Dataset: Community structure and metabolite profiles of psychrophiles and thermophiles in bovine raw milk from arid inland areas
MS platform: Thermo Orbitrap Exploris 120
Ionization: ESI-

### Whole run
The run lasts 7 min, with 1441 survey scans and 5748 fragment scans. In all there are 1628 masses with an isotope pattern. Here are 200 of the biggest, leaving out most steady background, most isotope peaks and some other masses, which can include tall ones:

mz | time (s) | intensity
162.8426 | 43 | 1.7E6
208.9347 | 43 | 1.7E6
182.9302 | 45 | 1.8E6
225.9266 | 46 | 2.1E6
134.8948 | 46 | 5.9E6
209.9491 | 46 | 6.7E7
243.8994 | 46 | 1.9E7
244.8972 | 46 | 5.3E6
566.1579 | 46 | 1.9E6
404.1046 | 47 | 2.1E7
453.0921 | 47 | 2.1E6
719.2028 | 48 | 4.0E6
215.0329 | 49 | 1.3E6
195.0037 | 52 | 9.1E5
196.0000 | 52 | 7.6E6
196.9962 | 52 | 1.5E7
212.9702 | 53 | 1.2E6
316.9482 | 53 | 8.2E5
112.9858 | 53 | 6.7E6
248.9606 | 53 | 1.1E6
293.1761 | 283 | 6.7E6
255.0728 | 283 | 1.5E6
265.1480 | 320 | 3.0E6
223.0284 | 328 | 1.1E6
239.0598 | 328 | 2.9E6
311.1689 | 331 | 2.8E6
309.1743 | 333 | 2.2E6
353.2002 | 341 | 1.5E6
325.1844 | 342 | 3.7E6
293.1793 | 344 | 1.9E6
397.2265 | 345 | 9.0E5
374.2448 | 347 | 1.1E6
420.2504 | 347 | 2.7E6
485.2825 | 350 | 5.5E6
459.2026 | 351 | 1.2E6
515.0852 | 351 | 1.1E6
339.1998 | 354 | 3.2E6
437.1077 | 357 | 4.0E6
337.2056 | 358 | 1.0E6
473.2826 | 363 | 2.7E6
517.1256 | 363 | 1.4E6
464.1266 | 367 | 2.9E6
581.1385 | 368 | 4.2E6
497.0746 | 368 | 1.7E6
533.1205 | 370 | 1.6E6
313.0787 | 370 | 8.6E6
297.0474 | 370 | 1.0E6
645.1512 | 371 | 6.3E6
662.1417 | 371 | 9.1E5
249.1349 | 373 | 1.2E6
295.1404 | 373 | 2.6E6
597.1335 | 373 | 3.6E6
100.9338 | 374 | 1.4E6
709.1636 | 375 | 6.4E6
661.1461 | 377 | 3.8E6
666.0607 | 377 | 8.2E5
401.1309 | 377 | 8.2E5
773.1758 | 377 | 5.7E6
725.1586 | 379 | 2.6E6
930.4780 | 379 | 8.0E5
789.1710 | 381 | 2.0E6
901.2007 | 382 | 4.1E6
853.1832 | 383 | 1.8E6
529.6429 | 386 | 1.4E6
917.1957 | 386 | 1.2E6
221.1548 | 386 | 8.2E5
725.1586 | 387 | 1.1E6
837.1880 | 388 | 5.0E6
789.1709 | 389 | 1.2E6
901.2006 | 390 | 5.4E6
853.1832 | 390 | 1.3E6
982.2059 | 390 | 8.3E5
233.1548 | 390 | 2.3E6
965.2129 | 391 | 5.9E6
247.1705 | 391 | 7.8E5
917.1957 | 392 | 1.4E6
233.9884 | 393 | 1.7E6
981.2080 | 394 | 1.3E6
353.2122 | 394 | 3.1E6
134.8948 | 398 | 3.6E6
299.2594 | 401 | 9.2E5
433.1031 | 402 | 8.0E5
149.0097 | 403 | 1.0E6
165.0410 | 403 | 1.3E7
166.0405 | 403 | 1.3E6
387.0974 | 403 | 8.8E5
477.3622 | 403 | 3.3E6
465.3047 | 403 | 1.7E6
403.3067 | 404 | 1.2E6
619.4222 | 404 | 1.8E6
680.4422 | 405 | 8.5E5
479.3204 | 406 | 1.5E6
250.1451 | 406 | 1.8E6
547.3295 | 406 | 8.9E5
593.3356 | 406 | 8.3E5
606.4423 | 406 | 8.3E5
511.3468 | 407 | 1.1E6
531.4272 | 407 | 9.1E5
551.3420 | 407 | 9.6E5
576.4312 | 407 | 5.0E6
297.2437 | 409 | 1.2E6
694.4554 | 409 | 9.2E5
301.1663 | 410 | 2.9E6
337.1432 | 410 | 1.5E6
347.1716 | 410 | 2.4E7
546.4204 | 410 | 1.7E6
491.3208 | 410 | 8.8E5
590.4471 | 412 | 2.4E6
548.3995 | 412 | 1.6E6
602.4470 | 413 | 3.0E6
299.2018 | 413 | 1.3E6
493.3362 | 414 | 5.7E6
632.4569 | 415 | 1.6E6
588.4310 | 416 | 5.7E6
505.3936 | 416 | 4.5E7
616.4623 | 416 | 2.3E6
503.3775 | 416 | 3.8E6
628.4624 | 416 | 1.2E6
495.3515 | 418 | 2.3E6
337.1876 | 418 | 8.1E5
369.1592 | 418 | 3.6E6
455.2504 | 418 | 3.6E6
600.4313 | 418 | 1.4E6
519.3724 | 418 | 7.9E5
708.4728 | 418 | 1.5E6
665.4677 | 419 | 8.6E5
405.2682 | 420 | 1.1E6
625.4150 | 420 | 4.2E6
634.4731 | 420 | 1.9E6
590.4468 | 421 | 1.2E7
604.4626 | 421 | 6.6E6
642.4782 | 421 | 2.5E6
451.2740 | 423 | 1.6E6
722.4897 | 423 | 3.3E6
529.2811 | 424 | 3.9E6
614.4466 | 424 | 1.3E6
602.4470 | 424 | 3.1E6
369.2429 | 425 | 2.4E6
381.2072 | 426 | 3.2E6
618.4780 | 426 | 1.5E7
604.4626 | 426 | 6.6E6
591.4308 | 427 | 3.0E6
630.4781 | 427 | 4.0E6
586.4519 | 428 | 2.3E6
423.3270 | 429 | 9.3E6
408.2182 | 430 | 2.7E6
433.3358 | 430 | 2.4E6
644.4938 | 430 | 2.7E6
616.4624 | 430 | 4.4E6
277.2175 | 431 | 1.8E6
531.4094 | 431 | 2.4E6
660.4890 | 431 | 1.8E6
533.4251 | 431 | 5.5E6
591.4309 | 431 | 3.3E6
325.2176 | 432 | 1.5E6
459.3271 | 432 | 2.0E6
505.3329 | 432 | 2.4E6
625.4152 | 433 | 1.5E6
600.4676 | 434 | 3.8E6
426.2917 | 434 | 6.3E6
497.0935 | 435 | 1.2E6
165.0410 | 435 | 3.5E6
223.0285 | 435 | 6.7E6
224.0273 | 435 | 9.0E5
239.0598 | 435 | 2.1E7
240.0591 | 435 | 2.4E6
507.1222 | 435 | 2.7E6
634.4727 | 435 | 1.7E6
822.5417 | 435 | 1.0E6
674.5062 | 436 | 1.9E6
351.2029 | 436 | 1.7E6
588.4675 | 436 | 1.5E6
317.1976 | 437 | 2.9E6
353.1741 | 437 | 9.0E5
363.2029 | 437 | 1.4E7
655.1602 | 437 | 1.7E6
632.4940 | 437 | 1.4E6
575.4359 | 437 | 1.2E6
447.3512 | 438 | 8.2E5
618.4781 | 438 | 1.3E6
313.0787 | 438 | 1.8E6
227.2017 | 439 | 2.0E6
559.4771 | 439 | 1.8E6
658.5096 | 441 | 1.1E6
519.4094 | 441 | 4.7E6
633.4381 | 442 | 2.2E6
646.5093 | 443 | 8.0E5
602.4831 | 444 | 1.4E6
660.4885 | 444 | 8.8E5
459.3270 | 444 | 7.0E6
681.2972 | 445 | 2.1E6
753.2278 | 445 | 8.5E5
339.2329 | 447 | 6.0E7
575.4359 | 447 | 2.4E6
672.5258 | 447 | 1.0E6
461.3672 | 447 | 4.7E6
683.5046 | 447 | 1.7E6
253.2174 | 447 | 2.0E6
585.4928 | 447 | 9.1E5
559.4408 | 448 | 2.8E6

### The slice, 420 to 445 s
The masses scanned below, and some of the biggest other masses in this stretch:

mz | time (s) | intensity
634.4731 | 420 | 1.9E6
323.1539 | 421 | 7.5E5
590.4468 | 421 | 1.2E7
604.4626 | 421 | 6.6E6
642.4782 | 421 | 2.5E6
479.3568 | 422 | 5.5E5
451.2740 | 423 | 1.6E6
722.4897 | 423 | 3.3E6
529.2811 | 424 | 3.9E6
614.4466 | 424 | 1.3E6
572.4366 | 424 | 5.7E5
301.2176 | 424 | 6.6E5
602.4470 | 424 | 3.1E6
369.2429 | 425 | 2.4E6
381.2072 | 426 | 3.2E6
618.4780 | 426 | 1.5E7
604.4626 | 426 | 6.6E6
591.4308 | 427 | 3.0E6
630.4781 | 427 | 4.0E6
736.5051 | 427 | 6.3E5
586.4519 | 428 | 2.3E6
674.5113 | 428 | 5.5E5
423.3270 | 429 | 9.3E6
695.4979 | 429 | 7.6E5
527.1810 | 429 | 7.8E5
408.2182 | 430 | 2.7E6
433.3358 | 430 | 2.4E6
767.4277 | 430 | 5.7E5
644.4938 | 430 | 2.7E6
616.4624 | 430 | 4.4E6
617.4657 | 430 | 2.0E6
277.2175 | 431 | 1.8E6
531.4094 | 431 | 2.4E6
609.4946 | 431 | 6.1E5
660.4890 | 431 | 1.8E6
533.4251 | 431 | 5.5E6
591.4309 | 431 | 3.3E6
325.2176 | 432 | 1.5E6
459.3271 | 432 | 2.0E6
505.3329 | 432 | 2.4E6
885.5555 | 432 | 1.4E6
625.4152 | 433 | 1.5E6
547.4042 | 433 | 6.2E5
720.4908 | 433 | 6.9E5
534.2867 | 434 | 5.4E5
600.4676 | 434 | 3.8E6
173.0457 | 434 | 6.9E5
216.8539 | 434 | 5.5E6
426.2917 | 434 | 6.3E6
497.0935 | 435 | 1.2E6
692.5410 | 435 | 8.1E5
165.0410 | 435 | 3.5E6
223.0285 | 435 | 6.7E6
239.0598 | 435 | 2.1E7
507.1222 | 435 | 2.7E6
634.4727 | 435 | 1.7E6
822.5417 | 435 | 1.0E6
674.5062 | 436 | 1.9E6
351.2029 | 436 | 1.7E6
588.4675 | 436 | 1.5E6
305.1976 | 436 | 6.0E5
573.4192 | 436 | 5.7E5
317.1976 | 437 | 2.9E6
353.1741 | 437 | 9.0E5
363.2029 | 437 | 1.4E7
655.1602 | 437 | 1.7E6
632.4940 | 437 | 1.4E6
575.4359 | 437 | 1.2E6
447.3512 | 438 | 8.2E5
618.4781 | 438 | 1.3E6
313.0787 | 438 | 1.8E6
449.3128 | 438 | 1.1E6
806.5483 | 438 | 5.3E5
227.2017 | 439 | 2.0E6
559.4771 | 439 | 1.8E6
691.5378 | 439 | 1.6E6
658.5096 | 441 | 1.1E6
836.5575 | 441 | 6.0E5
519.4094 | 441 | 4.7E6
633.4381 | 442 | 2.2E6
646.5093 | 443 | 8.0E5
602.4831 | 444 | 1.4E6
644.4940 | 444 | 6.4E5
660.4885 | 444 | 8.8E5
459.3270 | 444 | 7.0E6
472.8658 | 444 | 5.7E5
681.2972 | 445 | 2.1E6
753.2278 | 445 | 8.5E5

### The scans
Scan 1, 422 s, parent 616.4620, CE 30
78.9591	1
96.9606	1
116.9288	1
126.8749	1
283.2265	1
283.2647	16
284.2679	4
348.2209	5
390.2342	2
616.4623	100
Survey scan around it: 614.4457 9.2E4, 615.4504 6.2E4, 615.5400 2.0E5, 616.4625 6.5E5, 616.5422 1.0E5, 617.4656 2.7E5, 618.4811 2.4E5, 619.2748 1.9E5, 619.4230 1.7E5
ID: C34H66NO6S-; most likely C34H67NO6S as [M-H]-. No structure assigned. Estimated probability 0.86. Likely class: Fatty Acyls. This scan alone may not settle the call.
Assigned peaks: 96.9606 HO4S- | 283.2647 C18H35O2- | 348.2209 C17H34NO4S- | 390.2342 C19H36NO5S- | 616.4623 C34H66NO6S- precursor

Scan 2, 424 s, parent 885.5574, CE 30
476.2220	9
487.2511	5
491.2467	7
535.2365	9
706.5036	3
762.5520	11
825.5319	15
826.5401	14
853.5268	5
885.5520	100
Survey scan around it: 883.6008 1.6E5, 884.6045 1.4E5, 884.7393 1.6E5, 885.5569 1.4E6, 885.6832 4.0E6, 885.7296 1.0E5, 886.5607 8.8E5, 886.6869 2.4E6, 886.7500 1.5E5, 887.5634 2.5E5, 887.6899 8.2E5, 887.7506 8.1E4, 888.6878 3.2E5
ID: C55H73N4O6-; most likely C55H74N4O6 as [M-H]-. No structure assigned. Estimated probability 0.80. Likely class: Tetrapyrroles and derivatives. The spectrum may be mixed.
Candidates for C55H74N4O6 [M-H]-, with the chance of each: Bacteriochlorophyll B, CC=C1c2cc3[nH]c4c(c3C)C(=O)C(C(=O)OC)c4c3nc(cc4[nH]c(cc(n2)C1C)c(C(C)=O)c4C)C(C)C3CCC(=O)OCC=C(C)CCCC(C)CCCC(C)CCCC(C)C: 18% | something else: 82%
Assigned peaks: 535.2365 C32H31N4O4- | 825.5319 C53H69N4O4- loss of C2H4O2 | 853.5268 C54H69N4O5- loss of CH4O | 885.5520 C55H73N4O6- precursor

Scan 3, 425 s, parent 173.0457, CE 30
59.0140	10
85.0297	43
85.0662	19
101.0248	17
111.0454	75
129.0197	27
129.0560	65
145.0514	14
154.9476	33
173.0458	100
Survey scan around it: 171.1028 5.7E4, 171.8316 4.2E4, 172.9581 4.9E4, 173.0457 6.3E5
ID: The ion is C7H9O5-. May be an in-source fragment. Estimated probability 1.00.
Assigned peaks: 59.0140 C2H3O2- loss of C5H6O3 | 85.0297 C4H5O2- loss of C3H4O3 | 85.0662 C5H9O- loss of C2O4 | 101.0248 C4H5O3- loss of C3H4O2 | 111.0454 C6H7O2- loss of CH2O3 | 129.0197 C5H5O4- loss of C2H4O | 129.0560 C6H9O3- loss of CO2 | 145.0514 C6H9O4- loss of CO | 173.0458 C7H9O5- precursor

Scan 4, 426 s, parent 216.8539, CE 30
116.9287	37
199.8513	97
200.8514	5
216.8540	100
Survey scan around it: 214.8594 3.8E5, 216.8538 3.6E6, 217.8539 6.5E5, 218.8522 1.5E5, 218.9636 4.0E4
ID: Likely inorganic or metal-containing ion. Estimated probability 0.80.

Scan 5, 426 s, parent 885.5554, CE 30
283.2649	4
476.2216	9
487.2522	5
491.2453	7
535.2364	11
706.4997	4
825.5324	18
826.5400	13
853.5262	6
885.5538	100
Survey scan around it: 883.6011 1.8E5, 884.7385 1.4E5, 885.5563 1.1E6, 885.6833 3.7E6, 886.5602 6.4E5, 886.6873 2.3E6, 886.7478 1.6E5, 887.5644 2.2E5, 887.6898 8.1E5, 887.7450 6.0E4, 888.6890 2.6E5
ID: Best ion formula, uncertain: C55H73N4O6-. Estimated probability 0.81. Likely class: Tetrapyrroles and derivatives. The spectrum may be mixed.
Assigned peaks: 283.2649 C18H35O2- | 535.2364 C32H31N4O4- | 825.5324 C53H69N4O4- loss of C2H4O2 | 853.5262 C54H69N4O5- loss of CH4O | 885.5538 C55H73N4O6- precursor

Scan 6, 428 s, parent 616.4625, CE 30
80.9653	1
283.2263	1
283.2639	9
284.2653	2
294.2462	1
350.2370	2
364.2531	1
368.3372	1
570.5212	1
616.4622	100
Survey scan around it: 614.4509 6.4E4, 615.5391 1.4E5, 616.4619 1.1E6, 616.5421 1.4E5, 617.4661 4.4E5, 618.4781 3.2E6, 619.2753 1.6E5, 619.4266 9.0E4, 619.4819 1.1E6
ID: C34H66NO6S-; most likely C34H67NO6S as [M-H]-. No structure assigned. Estimated probability 0.76. Likely class: Fatty Acyls. This scan alone may not settle the call.
Candidates for C34H67NO6S [M-H]-, with the chance of each: Flavocristamide A, CC(C)CCCCCCCCCC=CC(O)C(CS(=O)(=O)O)NC(=O)CC(O)CCCCCCCCCCCC(C)C: 35% | CCCCCCCCCCCCC=CC(O)C(CS(=O)(=O)O)NC(=O)C(O)CCCCCCCCCCCCCCC: 5% | something else: 60%
Assigned peaks: 80.9653 HO3S- | 283.2639 C18H35O2- | 350.2370 C17H36NO4S- | 364.2531 C18H38NO4S- | 368.3372 C23H46NS- | 616.4622 C34H66NO6S- precursor

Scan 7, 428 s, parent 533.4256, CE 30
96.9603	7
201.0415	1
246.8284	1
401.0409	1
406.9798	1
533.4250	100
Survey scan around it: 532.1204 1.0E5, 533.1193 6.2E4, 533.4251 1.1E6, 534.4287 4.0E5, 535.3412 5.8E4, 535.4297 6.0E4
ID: Formula candidates: C30H61O5S- 0.11. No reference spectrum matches.

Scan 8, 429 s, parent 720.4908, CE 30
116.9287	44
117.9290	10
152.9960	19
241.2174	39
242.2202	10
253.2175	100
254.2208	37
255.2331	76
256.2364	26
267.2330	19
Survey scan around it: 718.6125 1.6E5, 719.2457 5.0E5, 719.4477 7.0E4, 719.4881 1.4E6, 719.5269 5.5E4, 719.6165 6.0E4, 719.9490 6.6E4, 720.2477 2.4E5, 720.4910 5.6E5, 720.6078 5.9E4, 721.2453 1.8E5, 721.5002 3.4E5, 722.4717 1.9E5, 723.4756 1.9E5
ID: Best ion formula, uncertain: C38H72O10P-.

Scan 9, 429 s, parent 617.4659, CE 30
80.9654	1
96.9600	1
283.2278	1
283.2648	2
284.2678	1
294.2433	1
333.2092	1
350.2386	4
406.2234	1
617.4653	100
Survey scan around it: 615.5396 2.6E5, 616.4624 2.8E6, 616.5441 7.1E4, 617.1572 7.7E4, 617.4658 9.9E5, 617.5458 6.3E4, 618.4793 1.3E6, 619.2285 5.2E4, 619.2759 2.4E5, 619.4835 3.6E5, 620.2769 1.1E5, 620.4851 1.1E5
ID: C34H66NO6S-; most likely C34H67NO6S as [M-H]-. No structure assigned. Estimated probability 0.78. Likely class: Fatty Acyls. The selected precursor is its M+1 isotope peak.

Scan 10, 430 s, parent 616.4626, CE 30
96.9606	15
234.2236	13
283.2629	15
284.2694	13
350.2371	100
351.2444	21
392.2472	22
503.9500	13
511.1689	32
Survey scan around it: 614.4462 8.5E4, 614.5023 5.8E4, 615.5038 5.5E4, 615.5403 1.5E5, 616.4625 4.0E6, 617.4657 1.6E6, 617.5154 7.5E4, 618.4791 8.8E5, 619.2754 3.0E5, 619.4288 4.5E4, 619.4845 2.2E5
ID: Best ion formula, uncertain: C34H66NO6S-. Estimated probability 0.68. Likely class: Fatty Acyls.
Candidates for C34H67NO6S [M-H]-, with the chance of each: CC(C)CCCCCCCC=CCCC(O)CC(=O)NC(CS(=O)(=O)O)C(O)CCCCCCCCCCCC(C)C: 12% | something else: 88%
Assigned peaks: 96.9606 HO4S- | 234.2236 C16H28N- | 350.2371 C17H36NO4S- | 392.2472 C19H38NO5S-

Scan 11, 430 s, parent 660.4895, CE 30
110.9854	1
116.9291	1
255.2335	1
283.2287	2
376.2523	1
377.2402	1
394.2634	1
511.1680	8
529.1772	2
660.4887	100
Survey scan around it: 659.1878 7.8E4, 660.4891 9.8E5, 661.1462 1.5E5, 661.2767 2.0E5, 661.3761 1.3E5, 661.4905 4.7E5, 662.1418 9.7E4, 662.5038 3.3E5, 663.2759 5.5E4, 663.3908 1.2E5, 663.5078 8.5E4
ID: Best ion formula, uncertain: C36H70NO7S-. This ion alone may not settle the call.

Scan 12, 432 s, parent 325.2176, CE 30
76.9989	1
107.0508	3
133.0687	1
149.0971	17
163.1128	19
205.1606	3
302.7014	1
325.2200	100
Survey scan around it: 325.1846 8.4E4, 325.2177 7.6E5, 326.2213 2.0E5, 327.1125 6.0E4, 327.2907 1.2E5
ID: C22H29O2-; most likely C22H30O2 as [M-H]-. No structure assigned. Estimated probability 1.00. Likely class: Benzene and substituted derivatives.
Candidates for C22H30O2 [M-H]-, with the chance of each: Cc1cc(Cc2cc(C)cc(C(C)(C)C)c2O)c(O)c(C(C)C)c1: 15% | 2,4-ditert-butyl-6-[(2-hydroxy-5-methylphenyl)methyl]phenol, Cc1ccc(O)c(Cc2cc(C(C)(C)C)cc(C(C)(C)C)c2O)c1: 6% | 2,6-ditert-butyl-4-[(2-hydroxy-5-methylphenyl)methyl]phenol, Cc1ccc(O)c(Cc2cc(C(C)(C)C)c(O)c(C(C)(C)C)c2)c1: 3% | something else: 76%
Assigned peaks: 107.0508 C7H7O- | 149.0971 C10H13O- loss of C12H16O | 163.1128 C11H15O- loss of C11H14O | 205.1606 C14H21O- loss of C8H8O | 325.2200 C22H29O2- precursor

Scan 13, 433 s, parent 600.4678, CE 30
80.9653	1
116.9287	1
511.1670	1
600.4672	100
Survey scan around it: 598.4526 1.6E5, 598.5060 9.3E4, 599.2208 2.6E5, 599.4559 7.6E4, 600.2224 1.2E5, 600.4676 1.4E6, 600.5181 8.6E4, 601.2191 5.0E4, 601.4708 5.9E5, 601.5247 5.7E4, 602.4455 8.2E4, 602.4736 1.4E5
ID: C34H66NO5S-; most likely C34H67NO5S as [M-H]-. No structure assigned. Estimated probability 0.92. Likely class: Fatty Acyls. This scan alone may not settle the call.
Assigned peaks: 80.9653 HO3S- | 600.4672 C34H66NO5S- precursor

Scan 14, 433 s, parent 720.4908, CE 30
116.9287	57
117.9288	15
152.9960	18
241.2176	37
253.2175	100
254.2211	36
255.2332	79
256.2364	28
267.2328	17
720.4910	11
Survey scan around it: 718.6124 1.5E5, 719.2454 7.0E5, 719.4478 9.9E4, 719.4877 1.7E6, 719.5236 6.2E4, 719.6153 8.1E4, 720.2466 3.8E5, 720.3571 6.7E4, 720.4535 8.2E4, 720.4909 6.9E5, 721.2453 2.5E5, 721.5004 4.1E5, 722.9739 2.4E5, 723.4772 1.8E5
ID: Best ion formula, uncertain: C38H72O10P-. The spectrum may be mixed.

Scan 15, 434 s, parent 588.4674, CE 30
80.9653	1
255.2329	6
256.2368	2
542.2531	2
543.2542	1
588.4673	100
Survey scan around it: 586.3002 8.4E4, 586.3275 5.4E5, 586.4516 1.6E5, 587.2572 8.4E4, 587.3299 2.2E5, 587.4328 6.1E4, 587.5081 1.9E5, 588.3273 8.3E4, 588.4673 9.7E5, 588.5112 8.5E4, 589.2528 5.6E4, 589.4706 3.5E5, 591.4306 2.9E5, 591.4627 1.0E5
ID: Best ion formula, uncertain: C33H66NO5S-. Estimated probability 0.58.
Assigned peaks: 80.9653 HO3S- | 255.2329 C16H31O2- | 588.4673 C33H66NO5S- precursor

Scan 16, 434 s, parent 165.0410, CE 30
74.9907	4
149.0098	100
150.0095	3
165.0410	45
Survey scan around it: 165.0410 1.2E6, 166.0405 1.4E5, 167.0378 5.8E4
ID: Formula candidates: C6H13OS2- 0.36. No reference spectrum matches.

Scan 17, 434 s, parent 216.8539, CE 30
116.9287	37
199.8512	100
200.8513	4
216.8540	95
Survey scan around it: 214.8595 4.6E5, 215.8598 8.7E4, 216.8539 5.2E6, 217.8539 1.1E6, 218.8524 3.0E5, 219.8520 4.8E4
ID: Likely inorganic or metal-containing ion. Estimated probability 0.80.

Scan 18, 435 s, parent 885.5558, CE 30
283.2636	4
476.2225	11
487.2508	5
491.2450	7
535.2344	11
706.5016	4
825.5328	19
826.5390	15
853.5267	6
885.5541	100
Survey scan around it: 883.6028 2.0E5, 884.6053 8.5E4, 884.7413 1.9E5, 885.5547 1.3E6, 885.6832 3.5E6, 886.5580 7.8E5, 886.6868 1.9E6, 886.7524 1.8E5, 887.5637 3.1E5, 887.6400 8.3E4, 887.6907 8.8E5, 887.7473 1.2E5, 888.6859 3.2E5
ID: Best ion formula, uncertain: C55H73N4O6-. Estimated probability 0.81. Likely class: Tetrapyrroles and derivatives. The spectrum may be mixed.
Assigned peaks: 535.2344 C32H31N4O4- | 706.5016 C51H64NO- loss of C4H9N3O5 | 825.5328 C53H69N4O4- loss of C2H4O2 | 826.5390 C53H70N4O4-• | 853.5267 C54H69N4O5- loss of CH4O | 885.5541 C55H73N4O6- precursor

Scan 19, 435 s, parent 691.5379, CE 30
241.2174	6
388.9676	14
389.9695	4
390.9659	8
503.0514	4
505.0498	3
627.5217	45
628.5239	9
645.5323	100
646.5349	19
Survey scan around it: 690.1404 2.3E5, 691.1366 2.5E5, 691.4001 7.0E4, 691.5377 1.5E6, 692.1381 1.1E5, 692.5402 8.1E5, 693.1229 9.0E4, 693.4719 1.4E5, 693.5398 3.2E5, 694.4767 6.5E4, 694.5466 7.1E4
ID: Likely inorganic or metal-containing ion. Estimated probability 0.80.

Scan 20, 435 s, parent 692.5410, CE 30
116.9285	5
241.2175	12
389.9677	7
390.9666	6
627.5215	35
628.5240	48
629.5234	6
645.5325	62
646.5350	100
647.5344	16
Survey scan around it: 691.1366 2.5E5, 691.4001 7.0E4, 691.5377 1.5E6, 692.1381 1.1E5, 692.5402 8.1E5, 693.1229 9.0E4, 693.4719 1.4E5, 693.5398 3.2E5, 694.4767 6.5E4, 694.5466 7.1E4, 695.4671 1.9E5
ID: Likely inorganic or metal-containing ion. Estimated probability 0.80.

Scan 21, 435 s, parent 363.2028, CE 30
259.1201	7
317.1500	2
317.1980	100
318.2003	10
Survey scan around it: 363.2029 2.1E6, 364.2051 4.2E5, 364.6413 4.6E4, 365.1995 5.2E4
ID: Best ion formula, uncertain: C17H31O8-. This scan alone may not settle the call. Estimated probability 0.90.
Assigned peaks: 259.1201 C12H19O6- loss of C5H12O2 | 317.1980 C16H29O6- loss of CH2O2

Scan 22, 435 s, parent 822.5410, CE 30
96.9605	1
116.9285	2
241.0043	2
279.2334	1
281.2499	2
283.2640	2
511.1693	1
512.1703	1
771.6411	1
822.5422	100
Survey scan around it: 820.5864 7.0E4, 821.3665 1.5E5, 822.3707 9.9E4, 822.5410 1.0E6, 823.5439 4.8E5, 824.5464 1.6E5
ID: Likely the lipid SHexCer 36:1;O3 (C42H81NO12S, [M-H]-).

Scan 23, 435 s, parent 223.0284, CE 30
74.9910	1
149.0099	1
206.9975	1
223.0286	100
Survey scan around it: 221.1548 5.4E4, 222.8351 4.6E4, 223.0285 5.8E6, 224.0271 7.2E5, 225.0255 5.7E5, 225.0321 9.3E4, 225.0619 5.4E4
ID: Best ion formula, uncertain: C7H11O6S-. This scan alone may not settle the call. Estimated probability 0.84.
Assigned peaks: 74.9910 C2H3OS- loss of C5H8O5 | 149.0099 C4H5O6- loss of C3H6S | 206.9975 C6H7O6S- loss of CH4 | 223.0286 C7H11O6S- precursor

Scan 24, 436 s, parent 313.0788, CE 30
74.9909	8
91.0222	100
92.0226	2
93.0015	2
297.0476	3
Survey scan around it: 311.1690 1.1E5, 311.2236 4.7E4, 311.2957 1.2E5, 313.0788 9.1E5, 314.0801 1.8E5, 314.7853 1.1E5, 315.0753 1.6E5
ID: Formula candidates: C11H21O6S2- 0.36; C12H14FN4O3S- 0.14. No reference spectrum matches.

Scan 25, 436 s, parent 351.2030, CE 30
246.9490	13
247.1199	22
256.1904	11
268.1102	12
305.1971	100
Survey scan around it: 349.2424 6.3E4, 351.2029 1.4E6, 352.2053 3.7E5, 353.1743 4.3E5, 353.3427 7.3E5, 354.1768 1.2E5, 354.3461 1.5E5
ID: The ion is C16H31O8-. Estimated probability 0.92.
Assigned peaks: 247.1199 C11H19O6- loss of C5H12O2 | 305.1971 C15H29O6- loss of CH2O2

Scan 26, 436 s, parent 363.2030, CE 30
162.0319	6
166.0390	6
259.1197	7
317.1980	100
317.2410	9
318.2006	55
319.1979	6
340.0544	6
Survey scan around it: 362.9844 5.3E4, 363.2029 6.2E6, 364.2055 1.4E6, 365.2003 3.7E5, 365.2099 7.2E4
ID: The ion is C17H31O8-. This scan alone may not settle the call. Estimated probability 0.95.
Assigned peaks: 259.1197 C12H19O6- loss of C5H12O2 | 317.1980 C16H29O6- loss of CH2O2

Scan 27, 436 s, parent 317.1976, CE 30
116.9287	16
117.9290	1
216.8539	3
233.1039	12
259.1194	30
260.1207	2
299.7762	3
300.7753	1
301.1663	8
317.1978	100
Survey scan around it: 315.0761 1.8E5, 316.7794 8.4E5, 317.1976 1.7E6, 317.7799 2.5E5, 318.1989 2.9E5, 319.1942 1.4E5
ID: Appears at about the same time as scan 21, and the two masses fit one molecule, C16H30O6, as [M+HCOO]- there and [M-H]- here. The ion is then C16H29O6-.
Assigned peaks: 233.1039 C10H17O6- loss of C6H12 | 259.1194 C12H19O6- loss of C4H10 | 301.1663 C15H25O6- loss of CH4 | 317.1978 C16H29O6- precursor

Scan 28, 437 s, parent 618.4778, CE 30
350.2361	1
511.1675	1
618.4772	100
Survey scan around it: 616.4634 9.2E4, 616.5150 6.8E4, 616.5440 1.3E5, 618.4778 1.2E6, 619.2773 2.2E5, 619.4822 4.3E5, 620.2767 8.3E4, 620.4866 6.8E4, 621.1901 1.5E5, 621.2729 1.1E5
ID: The ion is C34H68NO6S-. This scan alone may not settle the call.

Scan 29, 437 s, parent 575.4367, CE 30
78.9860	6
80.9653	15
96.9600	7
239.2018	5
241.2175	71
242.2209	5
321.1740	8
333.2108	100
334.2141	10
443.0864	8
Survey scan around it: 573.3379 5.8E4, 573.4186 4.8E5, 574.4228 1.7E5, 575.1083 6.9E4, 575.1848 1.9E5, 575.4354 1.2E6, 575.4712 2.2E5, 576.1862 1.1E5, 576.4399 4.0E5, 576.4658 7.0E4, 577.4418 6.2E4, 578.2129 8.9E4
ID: Formula candidates: C32H63O6S- 0.29. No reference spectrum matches.

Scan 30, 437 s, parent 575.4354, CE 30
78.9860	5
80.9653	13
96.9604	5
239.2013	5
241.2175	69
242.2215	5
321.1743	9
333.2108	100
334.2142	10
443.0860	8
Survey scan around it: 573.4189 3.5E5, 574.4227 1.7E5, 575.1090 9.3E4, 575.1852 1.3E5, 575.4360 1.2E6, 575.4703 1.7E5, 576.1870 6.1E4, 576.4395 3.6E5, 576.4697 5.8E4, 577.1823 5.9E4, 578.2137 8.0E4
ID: Best ion formula, uncertain: C35H59O6-. This ion alone may not settle the call.

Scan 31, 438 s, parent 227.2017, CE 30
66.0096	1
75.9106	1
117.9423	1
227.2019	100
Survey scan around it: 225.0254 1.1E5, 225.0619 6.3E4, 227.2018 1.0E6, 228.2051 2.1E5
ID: Best ion formula, uncertain: C14H27O2-.

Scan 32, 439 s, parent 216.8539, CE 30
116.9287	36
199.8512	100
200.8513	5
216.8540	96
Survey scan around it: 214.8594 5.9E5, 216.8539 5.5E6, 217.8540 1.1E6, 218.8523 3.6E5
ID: Likely inorganic or metal-containing ion. Estimated probability 0.80.

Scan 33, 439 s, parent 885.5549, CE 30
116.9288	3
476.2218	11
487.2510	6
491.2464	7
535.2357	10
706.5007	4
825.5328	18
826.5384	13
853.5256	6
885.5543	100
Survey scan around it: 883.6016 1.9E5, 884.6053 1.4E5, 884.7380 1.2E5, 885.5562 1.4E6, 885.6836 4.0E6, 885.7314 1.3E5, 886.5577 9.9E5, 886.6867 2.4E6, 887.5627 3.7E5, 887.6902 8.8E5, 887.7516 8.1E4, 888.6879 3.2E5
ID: Best ion formula, uncertain: C55H73N4O6-. Estimated probability 0.81. Likely class: Tetrapyrroles and derivatives. The spectrum may be mixed.
Assigned peaks: 535.2357 C32H31N4O4- | 706.5007 C51H64NO- loss of C4H9N3O5 | 825.5328 C53H69N4O4- loss of C2H4O2 | 826.5384 C53H70N4O4-• | 853.5256 C54H69N4O5- loss of CH4O | 885.5543 C55H73N4O6- precursor

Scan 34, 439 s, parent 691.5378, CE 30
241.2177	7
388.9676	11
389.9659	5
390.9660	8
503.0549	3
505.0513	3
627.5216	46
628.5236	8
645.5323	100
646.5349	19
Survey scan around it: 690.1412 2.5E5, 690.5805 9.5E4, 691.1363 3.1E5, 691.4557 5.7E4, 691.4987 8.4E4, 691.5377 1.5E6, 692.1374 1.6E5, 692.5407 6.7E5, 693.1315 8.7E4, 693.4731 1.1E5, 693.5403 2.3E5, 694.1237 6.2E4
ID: Likely inorganic or metal-containing ion. Estimated probability 0.80.

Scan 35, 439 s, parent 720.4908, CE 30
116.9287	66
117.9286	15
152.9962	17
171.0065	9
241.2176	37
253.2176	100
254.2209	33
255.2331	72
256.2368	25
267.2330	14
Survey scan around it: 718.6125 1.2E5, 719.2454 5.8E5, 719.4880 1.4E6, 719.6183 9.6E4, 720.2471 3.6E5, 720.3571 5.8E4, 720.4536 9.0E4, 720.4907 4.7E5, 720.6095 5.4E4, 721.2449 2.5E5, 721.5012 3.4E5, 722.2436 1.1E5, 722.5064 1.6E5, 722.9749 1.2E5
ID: The ion is C38H72O10P-. Estimated probability 0.97. Likely class: Glycerophospholipids. The selected precursor is its M+1 isotope peak. The spectrum may be mixed.

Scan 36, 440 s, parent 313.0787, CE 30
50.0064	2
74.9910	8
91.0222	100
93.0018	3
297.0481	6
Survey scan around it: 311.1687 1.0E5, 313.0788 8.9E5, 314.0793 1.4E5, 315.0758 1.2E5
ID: Formula candidates: C14H18ClN2O2S- 0.52; C11H21O6S2- 0.26. If right, neutral C14H19ClN2O2S, [M-H]-. If C14H18ClN2O2S-: assigned ions: 297.0481 C13H14ClN2O2S-, 91.0222 C3H7OS-, 74.9910 C2H3OS-. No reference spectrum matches.

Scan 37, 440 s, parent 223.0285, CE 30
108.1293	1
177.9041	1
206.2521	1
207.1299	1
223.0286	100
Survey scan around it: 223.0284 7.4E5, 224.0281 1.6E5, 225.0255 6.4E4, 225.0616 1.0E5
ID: Best ion formula, uncertain: C7H11O6S-. This scan alone may not settle the call.

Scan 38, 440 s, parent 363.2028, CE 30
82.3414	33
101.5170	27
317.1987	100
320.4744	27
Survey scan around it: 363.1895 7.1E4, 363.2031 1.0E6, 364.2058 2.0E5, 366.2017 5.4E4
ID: The ion is C17H31O8-. This scan alone may not settle the call. Estimated probability 0.95.
Assigned peaks: 317.1987 C16H29O6- loss of CH2O2

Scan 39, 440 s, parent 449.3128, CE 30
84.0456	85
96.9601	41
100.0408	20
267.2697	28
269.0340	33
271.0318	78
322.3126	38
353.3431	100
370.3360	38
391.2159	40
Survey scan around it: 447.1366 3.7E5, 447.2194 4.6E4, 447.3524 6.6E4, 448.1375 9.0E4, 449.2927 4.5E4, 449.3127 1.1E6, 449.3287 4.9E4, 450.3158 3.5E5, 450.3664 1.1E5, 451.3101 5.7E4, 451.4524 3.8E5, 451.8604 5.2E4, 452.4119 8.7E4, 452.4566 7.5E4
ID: Formula: undetermined. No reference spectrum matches.

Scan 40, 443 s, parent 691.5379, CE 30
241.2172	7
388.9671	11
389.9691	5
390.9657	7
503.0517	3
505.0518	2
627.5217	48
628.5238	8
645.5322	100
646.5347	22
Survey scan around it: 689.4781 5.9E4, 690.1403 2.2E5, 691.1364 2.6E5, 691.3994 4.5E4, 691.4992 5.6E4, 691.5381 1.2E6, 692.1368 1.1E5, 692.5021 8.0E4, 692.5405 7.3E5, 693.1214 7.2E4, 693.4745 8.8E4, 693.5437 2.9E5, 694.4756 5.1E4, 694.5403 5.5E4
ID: Likely inorganic or metal-containing ion. Estimated probability 0.80.

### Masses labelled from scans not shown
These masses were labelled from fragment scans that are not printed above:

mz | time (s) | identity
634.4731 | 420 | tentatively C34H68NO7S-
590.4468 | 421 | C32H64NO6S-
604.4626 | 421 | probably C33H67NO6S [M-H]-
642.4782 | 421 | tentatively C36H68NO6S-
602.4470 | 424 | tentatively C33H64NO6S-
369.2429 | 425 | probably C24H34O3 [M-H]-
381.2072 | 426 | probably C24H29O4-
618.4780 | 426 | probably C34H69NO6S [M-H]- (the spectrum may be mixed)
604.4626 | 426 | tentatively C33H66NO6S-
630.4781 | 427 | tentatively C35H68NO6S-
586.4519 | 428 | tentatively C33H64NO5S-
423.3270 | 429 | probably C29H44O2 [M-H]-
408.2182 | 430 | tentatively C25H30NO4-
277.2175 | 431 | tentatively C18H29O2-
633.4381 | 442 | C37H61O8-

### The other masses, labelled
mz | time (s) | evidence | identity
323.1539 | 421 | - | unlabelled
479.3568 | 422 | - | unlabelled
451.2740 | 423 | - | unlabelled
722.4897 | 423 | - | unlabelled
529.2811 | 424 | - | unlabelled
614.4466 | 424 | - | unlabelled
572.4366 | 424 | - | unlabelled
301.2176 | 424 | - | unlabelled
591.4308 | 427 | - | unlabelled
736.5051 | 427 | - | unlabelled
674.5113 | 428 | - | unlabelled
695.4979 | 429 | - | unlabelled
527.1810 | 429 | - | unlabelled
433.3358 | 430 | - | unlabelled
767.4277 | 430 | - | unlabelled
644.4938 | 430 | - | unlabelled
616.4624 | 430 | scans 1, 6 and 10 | probably C34H67NO6S [M-H]-
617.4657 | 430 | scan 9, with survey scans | probably an isotope peak of 616.4624
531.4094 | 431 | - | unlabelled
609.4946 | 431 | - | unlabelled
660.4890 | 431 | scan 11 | tentatively C36H70NO7S-
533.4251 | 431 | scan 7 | unlabelled
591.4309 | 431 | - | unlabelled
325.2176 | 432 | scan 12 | probably C22H30O2 [M-H]-
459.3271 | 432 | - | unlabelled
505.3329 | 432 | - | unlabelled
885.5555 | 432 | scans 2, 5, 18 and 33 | probably C55H74N4O6 [M-H]- (the spectrum may be mixed)
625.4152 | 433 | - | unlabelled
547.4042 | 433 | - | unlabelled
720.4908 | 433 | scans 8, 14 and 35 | perhaps an isotope peak of C38H72O10P-
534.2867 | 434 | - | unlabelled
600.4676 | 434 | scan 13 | probably C34H67NO5S [M-H]-
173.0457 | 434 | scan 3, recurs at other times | C7H9O5- (perhaps background, or a peak's tail)
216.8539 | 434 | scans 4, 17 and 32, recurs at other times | probably an inorganic or metal-containing ion (perhaps background, or a peak's tail)
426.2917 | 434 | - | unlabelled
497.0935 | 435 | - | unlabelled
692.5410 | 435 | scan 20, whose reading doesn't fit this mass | unlabelled
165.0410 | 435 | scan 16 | unlabelled
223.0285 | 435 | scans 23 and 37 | tentatively C7H11O6S-
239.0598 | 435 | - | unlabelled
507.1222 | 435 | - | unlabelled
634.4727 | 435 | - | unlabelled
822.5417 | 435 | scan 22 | likely SHexCer 36:1;O3, C42H81NO12S [M-H]-
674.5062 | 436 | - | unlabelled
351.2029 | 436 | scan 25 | C16H31O8-
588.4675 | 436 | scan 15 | tentatively C33H66NO5S-
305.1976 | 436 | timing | probably an in-source fragment of the molecule that gives 351.2029 (C16H31O8-)
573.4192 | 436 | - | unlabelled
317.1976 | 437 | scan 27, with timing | probably [M-H]- of the molecule that gives 363.2029 (tentatively C16H30O6)
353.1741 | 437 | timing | probably [M+Cl]- of the molecule that gives 363.2029 (tentatively C16H30O6)
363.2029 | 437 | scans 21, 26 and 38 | tentatively C17H31O8-, which with 317.1976 and 353.1741 fits [M+HCOO]- of C16H30O6
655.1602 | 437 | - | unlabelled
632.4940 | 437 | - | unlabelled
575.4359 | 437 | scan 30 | tentatively C35H59O6-
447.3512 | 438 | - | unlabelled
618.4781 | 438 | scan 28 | probably C34H68NO6S-
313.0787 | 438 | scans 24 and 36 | unlabelled
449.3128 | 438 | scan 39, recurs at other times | unlabelled (perhaps background, or a peak's tail)
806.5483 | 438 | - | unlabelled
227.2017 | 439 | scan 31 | tentatively C14H27O2-
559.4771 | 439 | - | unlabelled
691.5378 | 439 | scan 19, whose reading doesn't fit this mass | unlabelled
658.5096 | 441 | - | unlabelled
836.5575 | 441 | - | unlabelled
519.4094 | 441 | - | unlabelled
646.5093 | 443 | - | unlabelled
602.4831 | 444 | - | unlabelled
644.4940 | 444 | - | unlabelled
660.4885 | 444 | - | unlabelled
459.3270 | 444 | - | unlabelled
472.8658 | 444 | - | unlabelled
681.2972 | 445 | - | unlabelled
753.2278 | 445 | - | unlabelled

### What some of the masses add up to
- At 437 s, 3 masses probably come from one molecule, C16H30O6: 363.2029 [M+HCOO]-, 317.1976 [M-H]- and 353.1741 [M+Cl]-.